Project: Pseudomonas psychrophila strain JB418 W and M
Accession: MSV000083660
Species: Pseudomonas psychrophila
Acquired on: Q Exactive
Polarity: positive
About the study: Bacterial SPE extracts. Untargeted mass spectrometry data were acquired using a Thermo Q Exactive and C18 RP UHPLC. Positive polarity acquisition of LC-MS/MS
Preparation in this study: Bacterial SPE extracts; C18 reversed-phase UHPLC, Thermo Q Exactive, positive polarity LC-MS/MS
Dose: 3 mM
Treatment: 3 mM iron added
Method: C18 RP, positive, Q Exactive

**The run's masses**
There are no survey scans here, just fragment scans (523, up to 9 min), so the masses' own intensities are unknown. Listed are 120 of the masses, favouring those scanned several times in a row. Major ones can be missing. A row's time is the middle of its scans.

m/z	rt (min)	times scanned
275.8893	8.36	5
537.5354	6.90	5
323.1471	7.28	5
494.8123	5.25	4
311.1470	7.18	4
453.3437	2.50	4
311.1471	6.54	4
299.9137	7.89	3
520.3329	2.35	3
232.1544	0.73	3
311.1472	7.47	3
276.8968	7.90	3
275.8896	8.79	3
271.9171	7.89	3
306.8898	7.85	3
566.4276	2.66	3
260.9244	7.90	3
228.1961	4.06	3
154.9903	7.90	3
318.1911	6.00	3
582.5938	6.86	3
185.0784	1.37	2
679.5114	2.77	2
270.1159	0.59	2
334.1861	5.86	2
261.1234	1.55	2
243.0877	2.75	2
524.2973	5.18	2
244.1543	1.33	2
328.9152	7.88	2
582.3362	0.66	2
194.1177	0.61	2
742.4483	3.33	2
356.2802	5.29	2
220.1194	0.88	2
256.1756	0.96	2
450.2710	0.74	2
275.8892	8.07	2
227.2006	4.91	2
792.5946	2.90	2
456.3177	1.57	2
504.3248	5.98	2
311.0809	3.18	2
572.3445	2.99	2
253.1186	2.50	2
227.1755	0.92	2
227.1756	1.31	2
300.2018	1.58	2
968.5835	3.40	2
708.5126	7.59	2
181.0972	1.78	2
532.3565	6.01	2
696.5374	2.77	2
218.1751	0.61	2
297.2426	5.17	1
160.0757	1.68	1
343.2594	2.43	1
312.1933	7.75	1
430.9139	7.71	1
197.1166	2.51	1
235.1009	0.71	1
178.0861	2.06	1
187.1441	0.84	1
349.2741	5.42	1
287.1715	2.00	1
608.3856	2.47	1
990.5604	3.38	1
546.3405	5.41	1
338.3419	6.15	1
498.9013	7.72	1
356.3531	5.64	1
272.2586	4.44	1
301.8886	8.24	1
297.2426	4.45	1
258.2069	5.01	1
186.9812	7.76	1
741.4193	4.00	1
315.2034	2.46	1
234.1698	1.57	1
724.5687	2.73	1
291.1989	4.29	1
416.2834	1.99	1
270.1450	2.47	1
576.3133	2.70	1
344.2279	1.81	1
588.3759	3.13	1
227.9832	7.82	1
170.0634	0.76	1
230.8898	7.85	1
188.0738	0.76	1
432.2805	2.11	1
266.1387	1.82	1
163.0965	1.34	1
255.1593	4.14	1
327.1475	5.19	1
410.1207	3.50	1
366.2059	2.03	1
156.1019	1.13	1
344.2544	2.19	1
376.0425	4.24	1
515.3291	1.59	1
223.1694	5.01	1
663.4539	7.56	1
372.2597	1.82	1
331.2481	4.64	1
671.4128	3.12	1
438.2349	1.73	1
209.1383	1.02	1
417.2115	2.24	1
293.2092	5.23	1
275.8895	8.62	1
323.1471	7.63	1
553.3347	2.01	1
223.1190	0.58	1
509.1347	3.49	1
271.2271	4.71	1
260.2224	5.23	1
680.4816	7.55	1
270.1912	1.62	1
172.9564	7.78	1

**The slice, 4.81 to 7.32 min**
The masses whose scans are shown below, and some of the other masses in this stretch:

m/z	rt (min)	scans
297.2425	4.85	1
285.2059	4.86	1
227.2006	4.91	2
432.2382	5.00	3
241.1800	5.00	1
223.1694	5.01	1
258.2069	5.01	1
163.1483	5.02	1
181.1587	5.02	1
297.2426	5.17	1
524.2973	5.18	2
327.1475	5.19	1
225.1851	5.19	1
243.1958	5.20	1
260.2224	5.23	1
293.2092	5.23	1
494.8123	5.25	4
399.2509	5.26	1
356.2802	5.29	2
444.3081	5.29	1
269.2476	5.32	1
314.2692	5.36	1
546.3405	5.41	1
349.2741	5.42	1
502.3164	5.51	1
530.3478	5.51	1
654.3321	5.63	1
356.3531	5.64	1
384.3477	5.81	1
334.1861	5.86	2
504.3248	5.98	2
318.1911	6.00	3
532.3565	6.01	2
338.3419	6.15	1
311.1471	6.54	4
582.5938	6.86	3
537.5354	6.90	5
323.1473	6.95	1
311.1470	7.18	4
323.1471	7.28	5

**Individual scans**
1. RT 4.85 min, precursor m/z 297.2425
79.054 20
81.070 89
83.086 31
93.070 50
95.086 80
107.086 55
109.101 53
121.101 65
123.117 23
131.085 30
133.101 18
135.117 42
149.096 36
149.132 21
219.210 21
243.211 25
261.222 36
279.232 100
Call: Ion formula C18H33O3+; adduct and structure open.
Assigned peaks: 279.232 C18H31O2+ (loss of H2O); 261.222 C18H29O+ (loss of 2 H2O); 243.211 C18H27+ (loss of 3 H2O); 149.132 C11H17+; 149.096 C10H13O+; 135.117 C10H15+; 133.101 C10H13+; 131.085 C10H11+; 123.117 C9H15+; 121.101 C9H13+; 109.101 C8H13+; 107.086 C8H11+; 95.086 C7H11+; 93.070 C7H9+; 83.086 C6H11+; 81.070 C6H9+; 79.054 C6H7+

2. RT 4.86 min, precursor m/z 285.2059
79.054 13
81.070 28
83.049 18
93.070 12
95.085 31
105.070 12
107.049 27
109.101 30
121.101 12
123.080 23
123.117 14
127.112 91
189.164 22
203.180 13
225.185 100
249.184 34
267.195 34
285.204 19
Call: Ion formula C16H29O4+; adduct and structure open.
Assigned peaks: 285.204 C16H29O4+ precursor; 267.195 C16H27O3+ (loss of H2O); 249.184 C16H25O2+ (loss of 2 H2O); 225.185 C14H25O2+ (loss of C2H4O2); 203.180 C15H23+; 189.164 C14H21+; 127.112 C8H15O+; 123.117 C9H15+; 123.080 C8H11O+; 121.101 C9H13+; 109.101 C8H13+; 107.049 C7H7O+; 105.070 C8H9+; 95.085 C7H11+; 93.070 C7H9+; 83.049 C5H7O+; 81.070 C6H9+; 79.054 C6H7+

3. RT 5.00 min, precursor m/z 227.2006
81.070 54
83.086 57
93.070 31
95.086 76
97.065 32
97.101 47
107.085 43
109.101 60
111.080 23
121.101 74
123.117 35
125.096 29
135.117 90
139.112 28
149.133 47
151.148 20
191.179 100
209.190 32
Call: Likely formula C14H26O2 ([M+H]+, ion C14H27O2+).
Possible structures (probability): 0.25 delta-Tetradecalactone, CCCCCCCCCC1CCCC(=O)O1 as [M+H]+; 0.07 gamma-Tetradecalactone, CCCCCCCCCCC1CCC(=O)O1 as [M+H]+; 0.06 hydroxytetradecanoate, CCCCCCCCCCCC(O)CC(=O)O as [M+H-H2O]+; 0.62 not listed
Assigned peaks: 209.190 C14H25O+ (loss of H2O); 191.179 C14H23+ (loss of 2 H2O); 151.148 C11H19+ (loss of C3H8O2); 149.133 C11H17+; 139.112 C9H15O+ (loss of C5H12O); 125.096 C8H13O+; 123.117 C9H15+; 121.101 C9H13+; 111.080 C7H11O+; 109.101 C8H13+; 107.085 C8H11+; 97.101 C7H13+; 97.065 C6H9O+; 95.086 C7H11+; 93.070 C7H9+; 83.086 C6H11+; 81.070 C6H9+

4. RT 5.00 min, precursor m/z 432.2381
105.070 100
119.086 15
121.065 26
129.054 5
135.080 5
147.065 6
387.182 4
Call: Ion formula probably C24H34NO6+.
Assigned peaks: 147.065 C6H11O4+; 135.080 C9H11O+; 129.054 C6H9O3+; 121.065 C8H9O+; 119.086 C9H11+; 105.070 C8H9+

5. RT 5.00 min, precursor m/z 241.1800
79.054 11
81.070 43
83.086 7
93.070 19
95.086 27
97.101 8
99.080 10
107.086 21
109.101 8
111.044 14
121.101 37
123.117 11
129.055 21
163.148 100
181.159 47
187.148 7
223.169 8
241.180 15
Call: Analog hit: FA 12:1;O | [M+H]+ | delta +26.0157 | +C2H2. (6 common, 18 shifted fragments) That gives C14H24O3 ([M+H]+). Suggests C2H2 more (two carbons and a double bond). Treat the relationship as a lead only.
Assigned peaks: 241.180 C14H25O3+ precursor; 223.169 C14H23O2+ (loss of H2O); 187.148 C14H19+ (loss of 3 H2O); 181.159 C12H21O+ (loss of C2H4O2); 163.148 C12H19+ (loss of C2H6O3); 123.117 C9H15+; 121.101 C9H13+; 109.101 C8H13+; 107.086 C8H11+; 99.080 C6H11O+; 97.101 C7H13+; 95.086 C7H11+; 93.070 C7H9+; 83.086 C6H11+; 81.070 C6H9+; 79.054 C6H7+

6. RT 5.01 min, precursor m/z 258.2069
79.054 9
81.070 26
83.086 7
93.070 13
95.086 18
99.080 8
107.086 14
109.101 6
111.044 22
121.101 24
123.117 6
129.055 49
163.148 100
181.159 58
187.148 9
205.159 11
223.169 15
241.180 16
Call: Comes out with scan 5, and the two masses fit one molecule, C14H24O3, as [M+H]+ there and [M+NH4]+ here. That would make the ion C14H28NO3+.
Assigned peaks: 241.180 C14H25O3+ (loss of NH3); 223.169 C14H23O2+ (loss of H2O + NH3); 205.159 C14H21O+ (loss of 2 H2O + NH3); 187.148 C14H19+; 181.159 C12H21O+ (loss of C2H7NO2); 163.148 C12H19+; 129.055 C6H9O3+; 123.117 C9H15+; 121.101 C9H13+; 111.044 C6H7O2+; 109.101 C8H13+; 107.086 C8H11+; 99.080 C6H11O+; 95.086 C7H11+; 93.070 C7H9+; 83.086 C6H11+; 81.070 C6H9+; 79.054 C6H7+

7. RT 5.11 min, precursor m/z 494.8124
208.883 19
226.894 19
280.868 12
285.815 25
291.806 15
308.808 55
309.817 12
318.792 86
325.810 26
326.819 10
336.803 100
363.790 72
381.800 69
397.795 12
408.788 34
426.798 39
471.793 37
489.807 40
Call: Likely inorganic or metal-containing ion.

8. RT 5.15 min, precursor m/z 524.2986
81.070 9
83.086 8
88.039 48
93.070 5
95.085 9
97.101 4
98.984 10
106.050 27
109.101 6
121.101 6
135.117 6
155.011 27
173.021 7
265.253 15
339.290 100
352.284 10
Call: C24H46NO9P, [M+H]+: LPS 18:1 or an isomer (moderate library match).
Assigned peaks: 352.284 C21H38NO3+; 339.290 C21H39O3+; 265.253 C18H33O+; 173.021 C3H10O6P+; 155.011 C3H8O5P+; 121.101 C9H13+; 109.101 C8H13+; 106.050 C3H8NO3+; 98.984 H4O4P+; 93.070 C7H9+; 88.039 C3H6NO2+; 81.070 C6H9+

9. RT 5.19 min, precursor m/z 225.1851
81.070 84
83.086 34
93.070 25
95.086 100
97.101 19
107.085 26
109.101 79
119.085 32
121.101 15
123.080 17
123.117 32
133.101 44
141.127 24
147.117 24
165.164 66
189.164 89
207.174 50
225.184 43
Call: Ion formula C14H25O2+; adduct and structure open.
Assigned peaks: 225.184 C14H25O2+ precursor; 207.174 C14H23O+ (loss of H2O); 189.164 C14H21+ (loss of 2 H2O); 165.164 C12H21+ (loss of C2H4O2); 147.117 C11H15+; 141.127 C9H17O+ (loss of C5H8O); 123.117 C9H15+; 123.080 C8H11O+; 121.101 C9H13+; 119.085 C9H11+; 109.101 C8H13+; 107.085 C8H11+; 97.101 C7H13+; 95.086 C7H11+; 93.070 C7H9+; 83.086 C6H11+; 81.070 C6H9+

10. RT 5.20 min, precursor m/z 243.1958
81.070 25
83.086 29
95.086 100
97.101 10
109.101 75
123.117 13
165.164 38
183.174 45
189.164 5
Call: Ion formula C14H27O3+; adduct and structure open.
Possible structures for C14H26O3 [M+H]+ (probability): 0.15 [(Z)-12-hydroxydodec-9-enyl] acetate, CC(=O)OCCCCCCCCC=CCCO; 0.85 not listed
Assigned peaks: 189.164 C14H21+ (loss of 3 H2O); 183.174 C12H23O+ (loss of C2H4O2); 165.164 C12H21+ (loss of C2H6O3); 123.117 C9H15+; 109.101 C8H13+; 97.101 C7H13+; 95.086 C7H11+; 83.086 C6H11+; 81.070 C6H9+

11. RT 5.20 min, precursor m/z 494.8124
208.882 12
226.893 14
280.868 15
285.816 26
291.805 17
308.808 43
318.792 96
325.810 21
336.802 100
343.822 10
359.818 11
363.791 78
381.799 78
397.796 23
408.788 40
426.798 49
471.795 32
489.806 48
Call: Likely inorganic or metal-containing ion.

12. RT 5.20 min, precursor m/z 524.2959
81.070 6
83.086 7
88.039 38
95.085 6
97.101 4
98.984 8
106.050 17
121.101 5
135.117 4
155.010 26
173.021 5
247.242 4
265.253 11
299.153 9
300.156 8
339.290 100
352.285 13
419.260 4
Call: Tentatively the lipid LPS 18:1 (C24H46NO9P, [M+H]+).
Assigned peaks: 352.285 C21H38NO3+; 339.290 C21H39O3+; 300.156 C11H27NO6P+; 265.253 C18H33O+; 247.242 C18H31+; 173.021 C3H10O6P+; 155.010 C3H8O5P+; 135.117 C10H15+; 121.101 C9H13+; 106.050 C3H8NO3+; 98.984 H4O4P+; 97.101 C7H13+; 95.085 C7H11+; 88.039 C3H6NO2+; 83.086 C6H11+; 81.070 C6H9+

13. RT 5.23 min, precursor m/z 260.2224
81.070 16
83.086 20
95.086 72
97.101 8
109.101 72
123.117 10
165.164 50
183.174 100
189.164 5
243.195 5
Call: Ion formula C14H30NO3+; adduct and structure open.
Assigned peaks: 243.195 C14H27O3+ (loss of NH3); 189.164 C14H21+; 183.174 C12H23O+ (loss of C2H7NO2); 165.164 C12H21+; 123.117 C9H15+; 109.101 C8H13+; 97.101 C7H13+; 95.086 C7H11+; 83.086 C6H11+; 81.070 C6H9+

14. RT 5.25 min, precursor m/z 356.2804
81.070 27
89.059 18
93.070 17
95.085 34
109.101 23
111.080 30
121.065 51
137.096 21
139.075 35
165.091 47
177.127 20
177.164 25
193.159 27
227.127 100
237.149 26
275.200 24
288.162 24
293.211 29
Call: Ranked ion formulas (unconfirmed): C20H38NO4+, score 0.71. If C20H38NO4+: assigned product ions: 293.211 C18H29O3+, 275.200 C18H27O2+, 227.127 C12H19O4+, 193.159 C13H21O+, 177.164 C13H21+, 177.127 C12H17O+, 165.091 C10H13O2+, 139.075 C8H11O2+, 137.096 C9H13O+, 121.065 C8H9O+, 111.080 C7H11O+, 109.101 C8H13+, 95.085 C7H11+, 93.070 C7H9+, 81.070 C6H9+. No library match.

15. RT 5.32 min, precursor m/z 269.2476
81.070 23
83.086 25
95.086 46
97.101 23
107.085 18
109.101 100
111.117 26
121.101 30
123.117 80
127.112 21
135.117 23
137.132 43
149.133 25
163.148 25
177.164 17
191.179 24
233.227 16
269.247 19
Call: Likely formula C17H32O2 ([M+H]+, ion C17H33O2+).
Assigned peaks: 269.247 C17H33O2+ precursor; 233.227 C17H29+ (loss of 2 H2O); 191.179 C14H23+; 137.132 C10H17+; 135.117 C10H15+; 127.112 C8H15O+; 123.117 C9H15+; 121.101 C9H13+; 111.117 C8H15+; 109.101 C8H13+; 107.085 C8H11+; 97.101 C7H13+; 95.086 C7H11+; 83.086 C6H11+; 81.070 C6H9+

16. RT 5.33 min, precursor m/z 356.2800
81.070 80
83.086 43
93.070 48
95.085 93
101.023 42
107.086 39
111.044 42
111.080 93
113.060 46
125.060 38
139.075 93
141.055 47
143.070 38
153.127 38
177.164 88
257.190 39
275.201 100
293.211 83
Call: Ion formula probably C20H38NO4+.
Assigned peaks: 293.211 C18H29O3+; 275.201 C18H27O2+; 257.190 C18H25O+; 177.164 C13H21+; 153.127 C10H17O+; 143.070 C7H11O3+; 141.055 C7H9O3+; 139.075 C8H11O2+; 125.060 C7H9O2+; 113.060 C6H9O2+; 111.080 C7H11O+; 111.044 C6H7O2+; 107.086 C8H11+; 101.023 C4H5O3+; 95.085 C7H11+; 93.070 C7H9+; 83.086 C6H11+; 81.070 C6H9+

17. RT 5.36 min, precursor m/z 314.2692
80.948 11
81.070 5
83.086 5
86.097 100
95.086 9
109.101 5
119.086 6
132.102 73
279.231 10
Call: Ion formula C18H36NO3+; adduct and structure open.
Assigned peaks: 279.231 C18H31O2+ (loss of H2O + NH3); 132.102 C6H14NO2+; 119.086 C9H11+; 109.101 C8H13+; 95.086 C7H11+; 86.097 C5H12N+; 83.086 C6H11+; 81.070 C6H9+

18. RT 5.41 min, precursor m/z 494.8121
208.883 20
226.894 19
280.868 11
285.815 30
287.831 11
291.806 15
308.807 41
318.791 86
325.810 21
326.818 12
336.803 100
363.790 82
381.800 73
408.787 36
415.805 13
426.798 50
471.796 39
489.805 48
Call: Likely inorganic or metal-containing ion.

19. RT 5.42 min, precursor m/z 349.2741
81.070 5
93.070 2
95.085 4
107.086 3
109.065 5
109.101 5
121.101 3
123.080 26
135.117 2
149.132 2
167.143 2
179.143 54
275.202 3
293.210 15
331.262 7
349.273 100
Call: Ion formula C22H37O3+; adduct and structure open.
Assigned peaks: 349.273 C22H37O3+ precursor; 293.210 C18H29O3+ (loss of C4H8); 179.143 C12H19O+; 167.143 C11H19O+; 149.132 C11H17+; 135.117 C10H15+; 123.080 C8H11O+; 121.101 C9H13+; 109.101 C8H13+; 109.065 C7H9O+; 107.086 C8H11+; 95.085 C7H11+; 93.070 C7H9+; 81.070 C6H9+

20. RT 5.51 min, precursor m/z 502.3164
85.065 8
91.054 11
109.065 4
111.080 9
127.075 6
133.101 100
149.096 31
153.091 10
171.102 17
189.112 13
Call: [M+NH4]+ of C29H40O6; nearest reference CCCc1ccc(C2OC(C(O)CO)C3OC(c4ccc(CCC)cc4)OC(CCC)C3O2)cc1, or a close isomer.
Assigned peaks: 189.112 C9H17O4+; 171.102 C9H15O3+; 153.091 C9H13O2+; 149.096 C10H13O+; 133.101 C10H13+; 109.065 C7H9O+; 91.054 C7H7+; 85.065 C5H9O+

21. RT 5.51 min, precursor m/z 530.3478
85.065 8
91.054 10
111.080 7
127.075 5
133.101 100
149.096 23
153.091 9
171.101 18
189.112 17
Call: Ion formula C31H48NO6+; adduct and structure open. Class: Benzene and substituted derivatives.
Assigned peaks: 189.112 C9H17O4+; 171.101 C9H15O3+; 153.091 C9H13O2+; 149.096 C10H13O+; 133.101 C10H13+; 127.075 C7H11O2+; 111.080 C7H11O+; 91.054 C7H7+; 85.065 C5H9O+

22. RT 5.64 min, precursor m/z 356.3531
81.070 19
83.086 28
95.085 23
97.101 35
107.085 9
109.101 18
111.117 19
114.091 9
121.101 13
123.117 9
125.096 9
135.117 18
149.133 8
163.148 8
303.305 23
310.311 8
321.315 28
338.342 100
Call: Level 3: related to FA 22:1, with +H3N (+17.0265 Da). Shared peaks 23, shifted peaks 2. Ion formula C22H46NO2+. The formula is firmer than the structure.
Assigned peaks: 338.342 C22H44NO+ (loss of H2O); 321.315 C22H41O+ (loss of H2O + NH3); 303.305 C22H39+ (loss of 2 H2O + NH3); 163.148 C12H19+; 149.133 C11H17+; 135.117 C10H15+; 123.117 C9H15+; 121.101 C9H13+; 114.091 C6H12NO+; 111.117 C8H15+; 109.101 C8H13+; 107.085 C8H11+; 97.101 C7H13+; 95.085 C7H11+; 83.086 C6H11+; 81.070 C6H9+

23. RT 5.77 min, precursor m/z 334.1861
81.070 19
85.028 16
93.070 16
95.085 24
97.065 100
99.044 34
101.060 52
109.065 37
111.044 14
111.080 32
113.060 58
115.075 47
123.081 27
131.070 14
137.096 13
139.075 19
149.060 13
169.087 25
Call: Likely formula C15H24O7 ([M+NH4]+, ion C15H28NO7+).
Assigned peaks: 169.087 C9H13O3+; 149.060 C9H9O2+; 139.075 C8H11O2+; 137.096 C9H13O+; 131.070 C6H11O3+; 123.081 C8H11O+; 115.075 C6H11O2+; 113.060 C6H9O2+; 111.080 C7H11O+; 111.044 C6H7O2+; 109.065 C7H9O+; 101.060 C5H9O2+; 99.044 C5H7O2+; 97.065 C6H9O+; 95.085 C7H11+; 93.070 C7H9+; 85.028 C4H5O2+; 81.070 C6H9+

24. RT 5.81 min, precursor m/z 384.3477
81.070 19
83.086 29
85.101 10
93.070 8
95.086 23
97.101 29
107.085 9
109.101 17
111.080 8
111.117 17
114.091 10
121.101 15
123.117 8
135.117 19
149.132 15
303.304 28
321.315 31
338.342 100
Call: Likely formula C23H45NO3 ([M+H]+, ion C23H46NO3+).
Possible structures for C23H45NO3 [M+H]+ (probability): 0.14 23-amino-23-oxotricosanoic acid, NC(=O)CCCCCCCCCCCCCCCCCCCCCC(=O)O; 0.86 not listed
Assigned peaks: 338.342 C22H44NO+ (loss of CH2O2); 321.315 C22H41O+ (loss of CH5NO2); 303.304 C22H39+; 149.132 C11H17+; 135.117 C10H15+; 123.117 C9H15+; 121.101 C9H13+; 114.091 C6H12NO+; 111.117 C8H15+; 111.080 C7H11O+; 109.101 C8H13+; 107.085 C8H11+; 97.101 C7H13+; 95.086 C7H11+; 93.070 C7H9+; 85.101 C6H13+; 83.086 C6H11+; 81.070 C6H9+

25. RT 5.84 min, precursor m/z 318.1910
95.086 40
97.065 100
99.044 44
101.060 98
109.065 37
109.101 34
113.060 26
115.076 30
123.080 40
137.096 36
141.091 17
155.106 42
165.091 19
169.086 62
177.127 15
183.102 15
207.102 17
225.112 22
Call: Likely formula C15H24O6 ([M+NH4]+, ion C15H28NO6+).
Assigned peaks: 225.112 C12H17O4+; 207.102 C12H15O3+; 183.102 C10H15O3+; 177.127 C12H17O+; 169.086 C9H13O3+; 165.091 C10H13O2+; 155.106 C9H15O2+; 141.091 C8H13O2+; 137.096 C9H13O+; 123.080 C8H11O+; 115.076 C6H11O2+; 113.060 C6H9O2+; 109.101 C8H13+; 109.065 C7H9O+; 101.060 C5H9O2+; 99.044 C5H7O2+; 97.065 C6H9O+; 95.086 C7H11+

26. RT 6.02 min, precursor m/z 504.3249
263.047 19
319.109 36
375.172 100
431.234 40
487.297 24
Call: [M+NH4]+ of C29H43O4P; best candidate, uncertain: CC(C)(C)c1cc2c(c(C(C)(C)C)c1)OP(=O)(O)Oc1c(cc(C(C)(C)C)cc1C(C)(C)C)C2.
Possible structures for C29H43O4P [M+NH4]+ (probability): 0.63 CC(C)(C)c1cc2c(c(C(C)(C)C)c1)OP(=O)(O)Oc1c(cc(C(C)(C)C)cc1C(C)(C)C)C2; 0.37 not listed
Assigned peaks: 487.297 C29H44O4P+ (loss of NH3); 431.234 C25H36O4P+ (loss of C4H11N); 375.172 C21H28O4P+; 319.109 C17H20O4P+; 263.047 C13H12O4P+

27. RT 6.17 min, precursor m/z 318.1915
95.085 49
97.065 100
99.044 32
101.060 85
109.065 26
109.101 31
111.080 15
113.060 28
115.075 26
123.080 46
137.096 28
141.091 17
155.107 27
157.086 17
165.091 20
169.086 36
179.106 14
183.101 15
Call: Likely formula C15H24O6 ([M+NH4]+, ion C15H28NO6+).
Possible structures for C15H24O6 [M+NH4]+ (probability): 0.11 CC=COC1C(C2COC(C)(C)O2)OC2OC(C)(C)OC21; 0.89 not listed
Assigned peaks: 183.101 C10H15O3+; 169.086 C9H13O3+; 165.091 C10H13O2+; 157.086 C8H13O3+; 155.107 C9H15O2+; 141.091 C8H13O2+; 137.096 C9H13O+; 123.080 C8H11O+; 115.075 C6H11O2+; 113.060 C6H9O2+; 111.080 C7H11O+; 109.101 C8H13+; 109.065 C7H9O+; 101.060 C5H9O2+; 99.044 C5H7O2+; 97.065 C6H9O+; 95.085 C7H11+

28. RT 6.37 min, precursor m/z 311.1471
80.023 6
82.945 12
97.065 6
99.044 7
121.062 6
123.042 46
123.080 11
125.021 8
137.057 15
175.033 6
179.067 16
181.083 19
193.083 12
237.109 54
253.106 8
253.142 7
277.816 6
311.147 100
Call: Likely formula C14H24O6 ([M+Na]+, ion C14H24NaO6+).
Assigned peaks: 311.147 C14H24NaO6+ precursor; 253.142 C12H22NaO4+ (loss of C2H2O2); 237.109 C11H18NaO4+ (loss of C3H6O2); 193.083 C9H14NaO3+; 181.083 C8H14NaO3+; 179.067 C8H12NaO3+; 137.057 C6H10NaO2+; 125.021 C4H6NaO3+; 123.080 C8H11O+; 123.042 C5H8NaO2+; 121.062 C6H10NaO+; 99.044 C5H7O2+; 97.065 C6H9O+

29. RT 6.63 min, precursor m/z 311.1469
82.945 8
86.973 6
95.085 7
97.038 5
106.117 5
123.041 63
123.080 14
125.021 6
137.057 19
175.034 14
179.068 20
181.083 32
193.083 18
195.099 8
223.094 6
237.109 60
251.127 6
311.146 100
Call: Likely formula C14H24O6 ([M+Na]+, ion C14H24NaO6+).
Assigned peaks: 311.146 C14H24NaO6+ precursor; 251.127 C14H19O4+; 237.109 C11H18NaO4+ (loss of C3H6O2); 223.094 C10H16NaO4+ (loss of C4H8O2); 195.099 C9H16NaO3+; 193.083 C9H14NaO3+; 181.083 C8H14NaO3+; 179.068 C8H12NaO3+; 137.057 C6H10NaO2+; 125.021 C4H6NaO3+; 123.080 C8H11O+; 123.041 C5H8NaO2+; 95.085 C7H11+

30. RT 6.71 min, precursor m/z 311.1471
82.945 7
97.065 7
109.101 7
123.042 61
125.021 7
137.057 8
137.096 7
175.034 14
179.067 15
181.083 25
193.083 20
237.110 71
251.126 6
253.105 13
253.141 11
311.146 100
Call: Likely formula C14H24O6 ([M+Na]+, ion C14H24NaO6+).
Assigned peaks: 311.146 C14H24NaO6+ precursor; 253.141 C12H22NaO4+ (loss of C2H2O2); 253.105 C11H18NaO5+ (loss of C3H6O); 251.126 C12H20NaO4+ (loss of C2H4O2); 237.110 C11H18NaO4+ (loss of C3H6O2); 193.083 C9H14NaO3+; 181.083 C8H14NaO3+; 179.067 C8H12NaO3+; 137.096 C9H13O+; 137.057 C6H10NaO2+; 125.021 C4H6NaO3+; 123.042 C5H8NaO2+; 109.101 C8H13+; 97.065 C6H9O+

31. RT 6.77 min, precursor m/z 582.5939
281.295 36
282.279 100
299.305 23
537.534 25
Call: Tentatively N-[2-(hexadecanoylamino)ethyl]octadecanamide, CCCCCCCCCCCCCCCCCC(=O)NCCNC(=O)CCCCCCCCCCCCCCC or a related isomer (C36H72N2O2, [M+NH4]+).
Assigned peaks: 537.534 C34H69N2O2+ (loss of C2H7N); 299.305 C18H39N2O+; 282.279 C18H36NO+; 281.295 C18H37N2+

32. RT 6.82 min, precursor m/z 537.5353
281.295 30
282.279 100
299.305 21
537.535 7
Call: [M+H]+ of C34H68N2O2; probably N-[2-(hexadecanoylamino)ethyl]hexadecanamide, CCCCCCCCCCCCCCCC(=O)NCCNC(=O)CCCCCCCCCCCCCCC or a near isomer.
Assigned peaks: 537.535 C34H69N2O2+ precursor; 299.305 C18H39N2O+; 282.279 C18H36NO+; 281.295 C18H37N2+

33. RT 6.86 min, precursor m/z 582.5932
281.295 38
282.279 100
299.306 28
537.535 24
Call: Tentatively N-[2-(hexadecanoylamino)ethyl]octadecanamide, CCCCCCCCCCCCCCCCCC(=O)NCCNC(=O)CCCCCCCCCCCCCCC or a related isomer (C36H72N2O2, [M+NH4]+).
Assigned peaks: 537.535 C34H69N2O2+ (loss of C2H7N); 299.306 C18H39N2O+; 282.279 C18H36NO+; 281.295 C18H37N2+

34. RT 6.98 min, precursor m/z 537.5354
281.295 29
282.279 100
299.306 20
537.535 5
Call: [M+H]+ of C34H68N2O2; probably N-[2-(hexadecanoylamino)ethyl]hexadecanamide, CCCCCCCCCCCCCCCC(=O)NCCNC(=O)CCCCCCCCCCCCCCC or a near isomer.
Assigned peaks: 537.535 C34H69N2O2+ precursor; 299.306 C18H39N2O+; 282.279 C18H36NO+; 281.295 C18H37N2+

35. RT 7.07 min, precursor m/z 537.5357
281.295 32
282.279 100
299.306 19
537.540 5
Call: [M+H]+ of C34H68N2O2; probably N-[2-(hexadecanoylamino)ethyl]hexadecanamide, CCCCCCCCCCCCCCCC(=O)NCCNC(=O)CCCCCCCCCCCCCCC or a near isomer. Class: Fatty Acyls.
Assigned peaks: 537.540 C34H69N2O2+ precursor; 299.306 C18H39N2O+; 282.279 C18H36NO+; 281.295 C18H37N2+

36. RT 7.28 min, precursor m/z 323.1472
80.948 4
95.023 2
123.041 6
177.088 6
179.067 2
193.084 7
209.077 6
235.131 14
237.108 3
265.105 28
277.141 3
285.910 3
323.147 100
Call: Likely formula C15H24O6 ([M+Na]+, ion C15H24NaO6+).
Assigned peaks: 323.147 C15H24NaO6+ precursor; 277.141 C14H22NaO4+ (loss of CH2O2); 265.105 C12H18NaO5+ (loss of C3H6O); 235.131 C12H20NaO3+ (loss of C3H4O3); 193.084 C9H14NaO3+; 179.067 C8H12NaO3+; 177.088 C9H14NaO2+; 123.041 C5H8NaO2+

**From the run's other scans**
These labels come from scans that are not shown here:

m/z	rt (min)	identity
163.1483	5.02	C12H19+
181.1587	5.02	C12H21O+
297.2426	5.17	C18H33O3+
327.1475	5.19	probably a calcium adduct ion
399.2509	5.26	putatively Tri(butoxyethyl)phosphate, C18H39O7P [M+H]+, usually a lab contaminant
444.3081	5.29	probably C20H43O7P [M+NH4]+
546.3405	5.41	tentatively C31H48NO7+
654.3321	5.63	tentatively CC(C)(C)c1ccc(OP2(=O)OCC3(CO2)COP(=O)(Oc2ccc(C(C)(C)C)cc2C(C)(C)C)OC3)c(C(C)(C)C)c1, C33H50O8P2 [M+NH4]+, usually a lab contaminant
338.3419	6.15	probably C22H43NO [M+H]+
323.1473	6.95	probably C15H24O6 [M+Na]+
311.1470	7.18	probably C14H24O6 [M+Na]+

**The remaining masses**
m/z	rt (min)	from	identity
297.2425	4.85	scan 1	C18H33O3+
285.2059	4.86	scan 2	C16H29O4+
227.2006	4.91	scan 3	probably C14H26O2 [M+H]+
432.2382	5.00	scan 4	tentatively C24H34NO6+
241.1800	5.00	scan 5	probably C14H24O3 [M+H]+
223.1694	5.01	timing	probably [M+H-H2O]+ of the molecule that gives 241.1800 (C14H24O3)
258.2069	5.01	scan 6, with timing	probably [M+NH4]+ of the molecule that gives 241.1800 (C14H24O3)
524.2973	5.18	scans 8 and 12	tentatively LPS 18:1 or an isomer, C24H46NO9P [M+H]+
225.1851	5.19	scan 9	C14H25O2+
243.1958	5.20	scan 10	C14H27O3+
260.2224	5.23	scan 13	C14H30NO3+
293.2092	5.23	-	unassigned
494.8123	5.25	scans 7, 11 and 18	probably an inorganic or metal-containing ion
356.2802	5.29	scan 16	tentatively C20H38NO4+
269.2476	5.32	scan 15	probably C17H32O2 [M+H]+
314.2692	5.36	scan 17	C18H36NO3+
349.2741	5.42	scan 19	C22H37O3+
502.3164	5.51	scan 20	tentatively CCCc1ccc(C2OC(C(O)CO)C3OC(c4ccc(CCC)cc4)OC(CCC)C3O2)cc1 or an isomer, C29H40O6 [M+NH4]+
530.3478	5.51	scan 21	C31H48NO6+
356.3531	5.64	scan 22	C22H46NO2+
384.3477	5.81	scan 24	probably C23H45NO3 [M+H]+
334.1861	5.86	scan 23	probably C15H24O7 [M+NH4]+
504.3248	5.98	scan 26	tentatively CC(C)(C)c1cc2c(c(C(C)(C)C)c1)OP(=O)(O)Oc1c(cc(C(C)(C)C)cc1C(C)(C)C)C2, C29H43O4P [M+NH4]+, usually a lab contaminant
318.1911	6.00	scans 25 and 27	probably C15H24O6 [M+NH4]+
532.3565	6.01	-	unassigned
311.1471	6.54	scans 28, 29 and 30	probably C14H24O6 [M+Na]+
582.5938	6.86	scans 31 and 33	tentatively N-[2-(hexadecanoylamino)ethyl]octadecanamide or an isomer, C36H72N2O2 [M+NH4]+, usually a lab contaminant
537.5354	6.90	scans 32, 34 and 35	likely N-[2-(hexadecanoylamino)ethyl]hexadecanamide or an isomer, C34H68N2O2 [M+H]+, usually a lab contaminant
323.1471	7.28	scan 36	probably C15H24O6 [M+Na]+

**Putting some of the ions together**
- At 5.00 min, 3 masses probably come from one molecule, C14H24O3: 241.1800 [M+H]+, 258.2069 [M+NH4]+ and 223.1694 [M+H-H2O]+.